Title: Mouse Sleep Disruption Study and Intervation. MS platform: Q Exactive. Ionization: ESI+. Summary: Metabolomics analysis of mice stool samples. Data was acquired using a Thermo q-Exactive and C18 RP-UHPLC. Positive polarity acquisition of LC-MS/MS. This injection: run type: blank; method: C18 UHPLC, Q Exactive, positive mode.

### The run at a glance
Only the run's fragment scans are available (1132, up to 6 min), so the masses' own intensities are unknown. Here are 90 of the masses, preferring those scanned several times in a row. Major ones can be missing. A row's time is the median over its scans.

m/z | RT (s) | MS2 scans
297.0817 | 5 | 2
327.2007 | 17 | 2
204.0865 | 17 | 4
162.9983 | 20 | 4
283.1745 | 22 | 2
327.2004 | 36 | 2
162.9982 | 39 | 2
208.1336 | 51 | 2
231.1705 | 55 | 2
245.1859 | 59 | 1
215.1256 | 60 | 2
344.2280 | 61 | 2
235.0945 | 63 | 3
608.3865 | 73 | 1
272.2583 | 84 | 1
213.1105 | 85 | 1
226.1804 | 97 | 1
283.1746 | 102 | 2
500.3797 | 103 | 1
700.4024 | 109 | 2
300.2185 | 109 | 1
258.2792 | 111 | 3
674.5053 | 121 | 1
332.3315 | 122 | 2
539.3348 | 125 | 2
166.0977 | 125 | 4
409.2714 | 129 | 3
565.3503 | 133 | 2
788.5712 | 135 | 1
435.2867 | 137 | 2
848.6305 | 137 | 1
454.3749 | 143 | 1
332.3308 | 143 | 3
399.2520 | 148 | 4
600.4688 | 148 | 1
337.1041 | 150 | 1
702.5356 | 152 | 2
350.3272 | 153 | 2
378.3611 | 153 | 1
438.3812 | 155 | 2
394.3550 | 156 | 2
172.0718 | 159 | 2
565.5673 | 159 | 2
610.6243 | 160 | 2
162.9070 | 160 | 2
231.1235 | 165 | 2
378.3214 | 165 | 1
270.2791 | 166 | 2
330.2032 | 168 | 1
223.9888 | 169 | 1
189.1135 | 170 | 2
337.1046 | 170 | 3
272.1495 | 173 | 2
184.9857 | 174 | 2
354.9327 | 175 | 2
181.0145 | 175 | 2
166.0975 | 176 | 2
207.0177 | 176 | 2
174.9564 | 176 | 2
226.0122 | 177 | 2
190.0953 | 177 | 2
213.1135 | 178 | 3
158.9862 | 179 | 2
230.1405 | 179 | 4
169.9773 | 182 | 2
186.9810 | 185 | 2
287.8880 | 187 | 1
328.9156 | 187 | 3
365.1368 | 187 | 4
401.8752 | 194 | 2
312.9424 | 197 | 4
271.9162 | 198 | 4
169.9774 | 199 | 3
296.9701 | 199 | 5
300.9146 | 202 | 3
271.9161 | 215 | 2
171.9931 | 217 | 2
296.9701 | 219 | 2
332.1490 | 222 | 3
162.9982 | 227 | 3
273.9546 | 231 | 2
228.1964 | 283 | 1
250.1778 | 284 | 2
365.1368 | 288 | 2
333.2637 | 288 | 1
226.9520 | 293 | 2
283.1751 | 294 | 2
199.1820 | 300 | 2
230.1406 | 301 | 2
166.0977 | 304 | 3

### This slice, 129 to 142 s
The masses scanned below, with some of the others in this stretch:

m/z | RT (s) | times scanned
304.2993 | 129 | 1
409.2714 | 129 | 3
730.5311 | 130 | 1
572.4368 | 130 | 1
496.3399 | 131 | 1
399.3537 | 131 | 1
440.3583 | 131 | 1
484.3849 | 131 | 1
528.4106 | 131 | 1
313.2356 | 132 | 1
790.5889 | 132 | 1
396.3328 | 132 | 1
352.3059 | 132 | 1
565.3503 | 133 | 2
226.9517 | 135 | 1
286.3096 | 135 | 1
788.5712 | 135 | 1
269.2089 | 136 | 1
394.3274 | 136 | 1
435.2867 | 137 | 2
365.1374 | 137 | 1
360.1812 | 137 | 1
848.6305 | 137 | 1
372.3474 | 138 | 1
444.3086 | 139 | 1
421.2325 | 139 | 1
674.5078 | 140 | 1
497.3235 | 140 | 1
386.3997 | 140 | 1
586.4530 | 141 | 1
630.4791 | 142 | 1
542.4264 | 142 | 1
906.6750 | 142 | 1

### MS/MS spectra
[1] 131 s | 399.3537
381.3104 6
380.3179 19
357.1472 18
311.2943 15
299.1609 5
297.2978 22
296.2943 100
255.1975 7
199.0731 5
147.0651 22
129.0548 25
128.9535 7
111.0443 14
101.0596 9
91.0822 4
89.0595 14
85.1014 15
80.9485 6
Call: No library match. No formula scored well. By mass alone: 89.0595 C4H9O2+, 85.1014 C6H13+.

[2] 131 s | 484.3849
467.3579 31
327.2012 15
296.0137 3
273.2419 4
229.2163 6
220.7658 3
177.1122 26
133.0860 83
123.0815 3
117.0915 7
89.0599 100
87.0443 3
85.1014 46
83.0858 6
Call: [M+NH4]+ of C24H50O8; a weak lead is CCCCCCCCCCOCCOCCOCCOCCOCCOCCOCCO or something close to it.
Ranked candidates for C24H50O8 [M+NH4]+:
CCCCCCCCCCOCCOCCOCCOCCOCCOCCOCCO, p=38%
not listed, p=62%
Assigned peaks:
m/z 83.0858 C6H11+
m/z 85.1014 C6H13+
m/z 89.0599 C4H9O2+
m/z 117.0915 C6H13O2+
m/z 133.0860 C6H13O3+
m/z 177.1122 C8H17O4+
m/z 229.2163 C14H29O2+
m/z 327.2012 C14H31O8+
m/z 467.3579 C24H51O8+

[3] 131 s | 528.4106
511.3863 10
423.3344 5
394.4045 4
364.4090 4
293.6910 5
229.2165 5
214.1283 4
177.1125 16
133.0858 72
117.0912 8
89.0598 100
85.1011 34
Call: [M+NH4]+ of C26H54O9; a weak lead is CCCCCCCCCCOCCOCCOCCOCCOCCOCCOCCOCCO or something close to it.
Ranked candidates for C26H54O9 [M+NH4]+:
CCCCCCCCCCOCCOCCOCCOCCOCCOCCOCCOCCO, p=40%
not listed, p=60%
Assigned peaks:
m/z 85.1011 C6H13+
m/z 89.0598 C4H9O2+
m/z 117.0912 C6H13O2+
m/z 133.0858 C6H13O3+
m/z 177.1125 C8H17O4+
m/z 229.2165 C14H29O2+
m/z 511.3863 C26H55O9+

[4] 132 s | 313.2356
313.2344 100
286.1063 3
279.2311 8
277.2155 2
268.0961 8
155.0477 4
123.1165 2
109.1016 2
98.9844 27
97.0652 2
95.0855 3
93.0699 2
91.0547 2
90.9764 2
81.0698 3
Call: Best ion formula, uncertain: C16H34NaO4+. Another ion of the same compound would help confirm this.

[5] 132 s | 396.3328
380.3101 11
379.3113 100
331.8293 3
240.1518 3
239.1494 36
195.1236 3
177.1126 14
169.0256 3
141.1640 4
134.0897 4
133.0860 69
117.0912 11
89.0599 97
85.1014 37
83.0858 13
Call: Composition C20H46NO6+; not identified further.
Assigned peaks:
m/z 83.0858 C6H11+
m/z 85.1014 C6H13+
m/z 89.0599 C4H9O2+
m/z 117.0912 C6H13O2+
m/z 133.0860 C6H13O3+
m/z 177.1126 C8H17O4+
m/z 239.1494 C10H23O6+

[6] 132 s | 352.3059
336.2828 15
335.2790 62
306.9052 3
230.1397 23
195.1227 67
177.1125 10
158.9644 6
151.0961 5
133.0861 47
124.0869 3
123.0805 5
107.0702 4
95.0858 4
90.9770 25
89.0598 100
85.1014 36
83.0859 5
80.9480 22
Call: C18H42NO5+; most likely C18H38O5 as [M+NH4]+. No structure assigned. A better scan would help confirm this.
Ranked candidates for C18H38O5 [M+NH4]+:
2-[2-[2-(2-decoxyethoxy)ethoxy]ethoxy]ethanol, CCCCCCCCCCOCCOCCOCCOCCO, p=30%
2-[2-[2-[2-(8-methylnonoxy)ethoxy]ethoxy]ethoxy]ethanol, CC(C)CCCCCCCOCCOCCOCCOCCO, p=4%
not listed, p=66%
Assigned peaks:
m/z 83.0859 C6H11+
m/z 85.1014 C6H13+
m/z 95.0858 C7H11+
m/z 123.0805 C8H11O+
m/z 151.0961 C6H15O4+
m/z 195.1227 C8H19O5+
m/z 335.2790 C18H39O5+

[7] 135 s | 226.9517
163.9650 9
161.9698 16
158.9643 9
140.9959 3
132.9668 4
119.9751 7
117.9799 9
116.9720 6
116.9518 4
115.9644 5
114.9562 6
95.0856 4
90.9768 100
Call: Reads as salt cluster ion.

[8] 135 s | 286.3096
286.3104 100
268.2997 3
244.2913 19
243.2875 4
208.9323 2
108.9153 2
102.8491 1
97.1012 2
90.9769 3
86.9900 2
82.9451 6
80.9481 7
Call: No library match. No formula scored well. Precursor loses H2O to 268.2997.

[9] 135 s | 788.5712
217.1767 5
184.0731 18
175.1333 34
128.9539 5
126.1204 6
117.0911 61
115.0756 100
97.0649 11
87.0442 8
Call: Best ion formula, uncertain: C39H82NO14+.
Ranked candidates for C39H78O14 [M+NH4]+:
CC(O)COC(C)COC(C)COC(C)COC(C)COC(C)COC(C)COC(C)COC(C)COC(C)COC(C)COC(C)COCC1CO1 (in silico), p=16%
not listed, p=84%
Assigned peaks:
m/z 87.0442 C4H7O2+
m/z 97.0649 C6H9O+
m/z 115.0756 C6H11O2+
m/z 117.0911 C6H13O2+
m/z 175.1333 C9H19O3+

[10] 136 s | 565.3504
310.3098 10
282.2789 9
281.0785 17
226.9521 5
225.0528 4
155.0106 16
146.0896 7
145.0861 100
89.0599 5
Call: Best ion formula, uncertain: C28H54O9P+.
Assigned peaks:
m/z 89.0599 C4H9O2+
m/z 145.0861 C7H13O3+
m/z 155.0106 C3H8O5P+
m/z 225.0528 C7H14O6P+
m/z 281.0785 C10H18O7P+

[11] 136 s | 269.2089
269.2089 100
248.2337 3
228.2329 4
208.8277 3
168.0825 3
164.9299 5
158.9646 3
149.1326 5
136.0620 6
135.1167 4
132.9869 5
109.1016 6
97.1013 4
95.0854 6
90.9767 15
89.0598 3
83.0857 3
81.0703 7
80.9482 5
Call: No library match. No formula scored well. By mass alone: 89.0598 C4H9O2+. Commonly read as 89.0598 (polyethylene glycol unit), though other structures fit.

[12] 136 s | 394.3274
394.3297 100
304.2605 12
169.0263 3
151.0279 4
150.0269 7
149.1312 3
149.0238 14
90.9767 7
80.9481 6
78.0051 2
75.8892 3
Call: Composition C22H45NNaO3+; not identified further. Another ion of the same compound would help confirm this.

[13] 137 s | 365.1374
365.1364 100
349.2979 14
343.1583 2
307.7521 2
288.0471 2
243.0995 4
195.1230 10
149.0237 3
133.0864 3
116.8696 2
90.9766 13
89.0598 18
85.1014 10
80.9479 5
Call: Best ion formula, uncertain: C20H22NaO5+. Another ion of the same compound would help confirm this.

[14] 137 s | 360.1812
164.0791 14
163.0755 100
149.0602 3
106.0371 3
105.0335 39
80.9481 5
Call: [M+NH4]+ of C20H22O5; best candidate, uncertain: Di(propylene glycol) dibenzoate, CC(COCC(C)OC(=O)c1ccccc1)OC(=O)c1ccccc1.
Ranked candidates for C20H22O5 [M+NH4]+:
Di(propylene glycol) dibenzoate, CC(COCC(C)OC(=O)c1ccccc1)OC(=O)c1ccccc1, p=63%
2-(2-benzoyloxypropoxy)propyl benzoate, CC(COC(=O)c1ccccc1)OCC(C)OC(=O)c1ccccc1, p=14%
2-(1-benzoyloxypropan-2-yloxy)propyl benzoate, CC(COC(=O)c1ccccc1)OC(C)COC(=O)c1ccccc1, p=6%
3-(3-benzoyloxypropoxy)propyl benzoate, O=C(OCCCOCCCOC(=O)c1ccccc1)c1ccccc1, p=4%
not listed, p=13%
Assigned peaks:
m/z 105.0335 C7H5O+
m/z 163.0755 C10H11O2+

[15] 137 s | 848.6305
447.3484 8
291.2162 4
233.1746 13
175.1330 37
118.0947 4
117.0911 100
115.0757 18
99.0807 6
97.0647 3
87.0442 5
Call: Likely CC(O)COC(C)COC(C)COC(C)COC(C)COC(C)COC(C)COC(C)COC(C)COC(C)COC(C)COC(C)COC(C)COC(C)CO (C42H86O15, [M+NH4]+).
Ranked candidates for C42H86O15 [M+NH4]+:
CC(O)COC(C)COC(C)COC(C)COC(C)COC(C)COC(C)COC(C)COC(C)COC(C)COC(C)COC(C)COC(C)COC(C)CO, p=78%
not listed, p=22%
Assigned peaks:
m/z 87.0442 C4H7O2+
m/z 99.0807 C6H11O+
m/z 115.0757 C6H11O2+
m/z 117.0911 C6H13O2+
m/z 175.1330 C9H19O3+
m/z 233.1746 C12H25O4+
m/z 447.3484 C28H47O4+

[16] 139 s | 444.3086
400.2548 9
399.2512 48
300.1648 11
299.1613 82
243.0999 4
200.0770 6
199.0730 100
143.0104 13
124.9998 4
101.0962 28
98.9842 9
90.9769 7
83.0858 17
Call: C20H47NO7P+; most likely C20H43O7P as [M+NH4]+. No structure assigned.
Ranked candidates for C20H43O7P [M+NH4]+:
CCCCCCOCCOP(=O)(OCCOCCCC)OCCOCCCC (in silico), p=10%
not listed, p=90%
Assigned peaks:
m/z 83.0858 C6H11+
m/z 98.9842 H4O4P+
m/z 101.0962 C6H13O+
m/z 124.9998 C2H6O4P+
m/z 143.0104 C2H8O5P+
m/z 199.0730 C6H16O5P+
m/z 299.1613 C12H28O6P+
m/z 399.2512 C18H40O7P+

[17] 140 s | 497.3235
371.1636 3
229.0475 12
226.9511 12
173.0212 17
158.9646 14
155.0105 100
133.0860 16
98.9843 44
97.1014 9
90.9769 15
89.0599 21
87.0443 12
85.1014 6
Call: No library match. Ranked ion formulas (unconfirmed): C24H50O8P+, score 0.27. By mass alone: 97.1014 C7H13+, 89.0599 C4H9O2+, 87.0443 C4H7O2+, 85.1014 C6H13+. Commonly read as 89.0599 (polyethylene glycol unit), though other structures fit.

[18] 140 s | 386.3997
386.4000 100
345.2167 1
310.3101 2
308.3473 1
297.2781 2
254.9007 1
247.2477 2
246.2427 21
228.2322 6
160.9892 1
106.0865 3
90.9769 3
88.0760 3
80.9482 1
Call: [M]+ of C24H52NO2; a weak lead is didecyl-bis(2-hydroxyethyl)azanium, CCCCCCCCCC[N+](CCO)(CCO)CCCCCCCCCC or something close to it. A better scan would help confirm this.
Assigned peaks:
m/z 88.0760 C4H10NO+
m/z 106.0865 C4H12NO2+
m/z 228.2322 C14H30NO+
m/z 246.2427 C14H32NO2+
m/z 386.4000 C24H52NO2+ precursor

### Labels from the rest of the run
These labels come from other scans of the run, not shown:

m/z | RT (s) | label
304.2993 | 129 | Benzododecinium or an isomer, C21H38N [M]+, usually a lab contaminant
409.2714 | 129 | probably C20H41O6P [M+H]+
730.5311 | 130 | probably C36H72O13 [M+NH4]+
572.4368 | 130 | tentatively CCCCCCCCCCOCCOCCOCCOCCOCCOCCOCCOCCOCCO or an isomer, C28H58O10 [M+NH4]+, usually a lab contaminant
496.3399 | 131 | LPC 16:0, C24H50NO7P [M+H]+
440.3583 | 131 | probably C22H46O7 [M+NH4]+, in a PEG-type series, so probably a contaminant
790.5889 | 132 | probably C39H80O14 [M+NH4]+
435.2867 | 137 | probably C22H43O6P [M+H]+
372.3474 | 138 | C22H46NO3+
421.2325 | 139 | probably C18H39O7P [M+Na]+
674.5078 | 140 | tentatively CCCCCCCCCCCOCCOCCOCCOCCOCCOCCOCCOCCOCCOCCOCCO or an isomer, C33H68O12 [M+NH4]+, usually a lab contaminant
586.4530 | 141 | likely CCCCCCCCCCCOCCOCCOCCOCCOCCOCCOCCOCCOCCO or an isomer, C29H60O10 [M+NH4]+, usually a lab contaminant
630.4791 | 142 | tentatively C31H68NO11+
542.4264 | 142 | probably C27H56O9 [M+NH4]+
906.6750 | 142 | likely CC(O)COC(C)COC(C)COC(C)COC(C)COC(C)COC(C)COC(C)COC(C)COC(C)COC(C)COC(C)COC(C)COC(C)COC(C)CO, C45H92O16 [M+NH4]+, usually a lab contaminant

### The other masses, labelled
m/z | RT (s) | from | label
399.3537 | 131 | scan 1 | no label
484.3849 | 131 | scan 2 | tentatively CCCCCCCCCCOCCOCCOCCOCCOCCOCCOCCO or an isomer, C24H50O8 [M+NH4]+, usually a lab contaminant
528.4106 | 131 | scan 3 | tentatively CCCCCCCCCCOCCOCCOCCOCCOCCOCCOCCOCCO or an isomer, C26H54O9 [M+NH4]+, usually a lab contaminant
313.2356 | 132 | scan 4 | tentatively C16H34NaO4+
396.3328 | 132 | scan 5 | C20H46NO6+, in a PEG-type series, so probably a contaminant
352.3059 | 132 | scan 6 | probably C18H38O5 [M+NH4]+, in a PEG-type series, so probably a contaminant
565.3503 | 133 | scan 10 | tentatively C28H54O9P+
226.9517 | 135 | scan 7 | probably a salt cluster ion
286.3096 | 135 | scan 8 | no label
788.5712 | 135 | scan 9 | tentatively C39H82NO14+
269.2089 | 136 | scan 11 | no label
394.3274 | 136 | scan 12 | probably C22H45NNaO3+
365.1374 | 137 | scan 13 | tentatively C20H22NaO5+
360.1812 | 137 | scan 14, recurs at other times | tentatively Di(propylene glycol) dibenzoate, C20H22O5 [M+NH4]+, usually a lab contaminant (perhaps background, or a peak's tail)
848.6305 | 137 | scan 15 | likely CC(O)COC(C)COC(C)COC(C)COC(C)COC(C)COC(C)COC(C)COC(C)COC(C)COC(C)COC(C)COC(C)COC(C)CO, C42H86O15 [M+NH4]+, usually a lab contaminant
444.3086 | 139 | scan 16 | probably C20H43O7P [M+NH4]+
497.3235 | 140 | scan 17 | no label
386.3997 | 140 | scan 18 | tentatively didecyl-bis(2-hydroxyethyl)azanium or an isomer, C24H52NO2 [M]+, usually a lab contaminant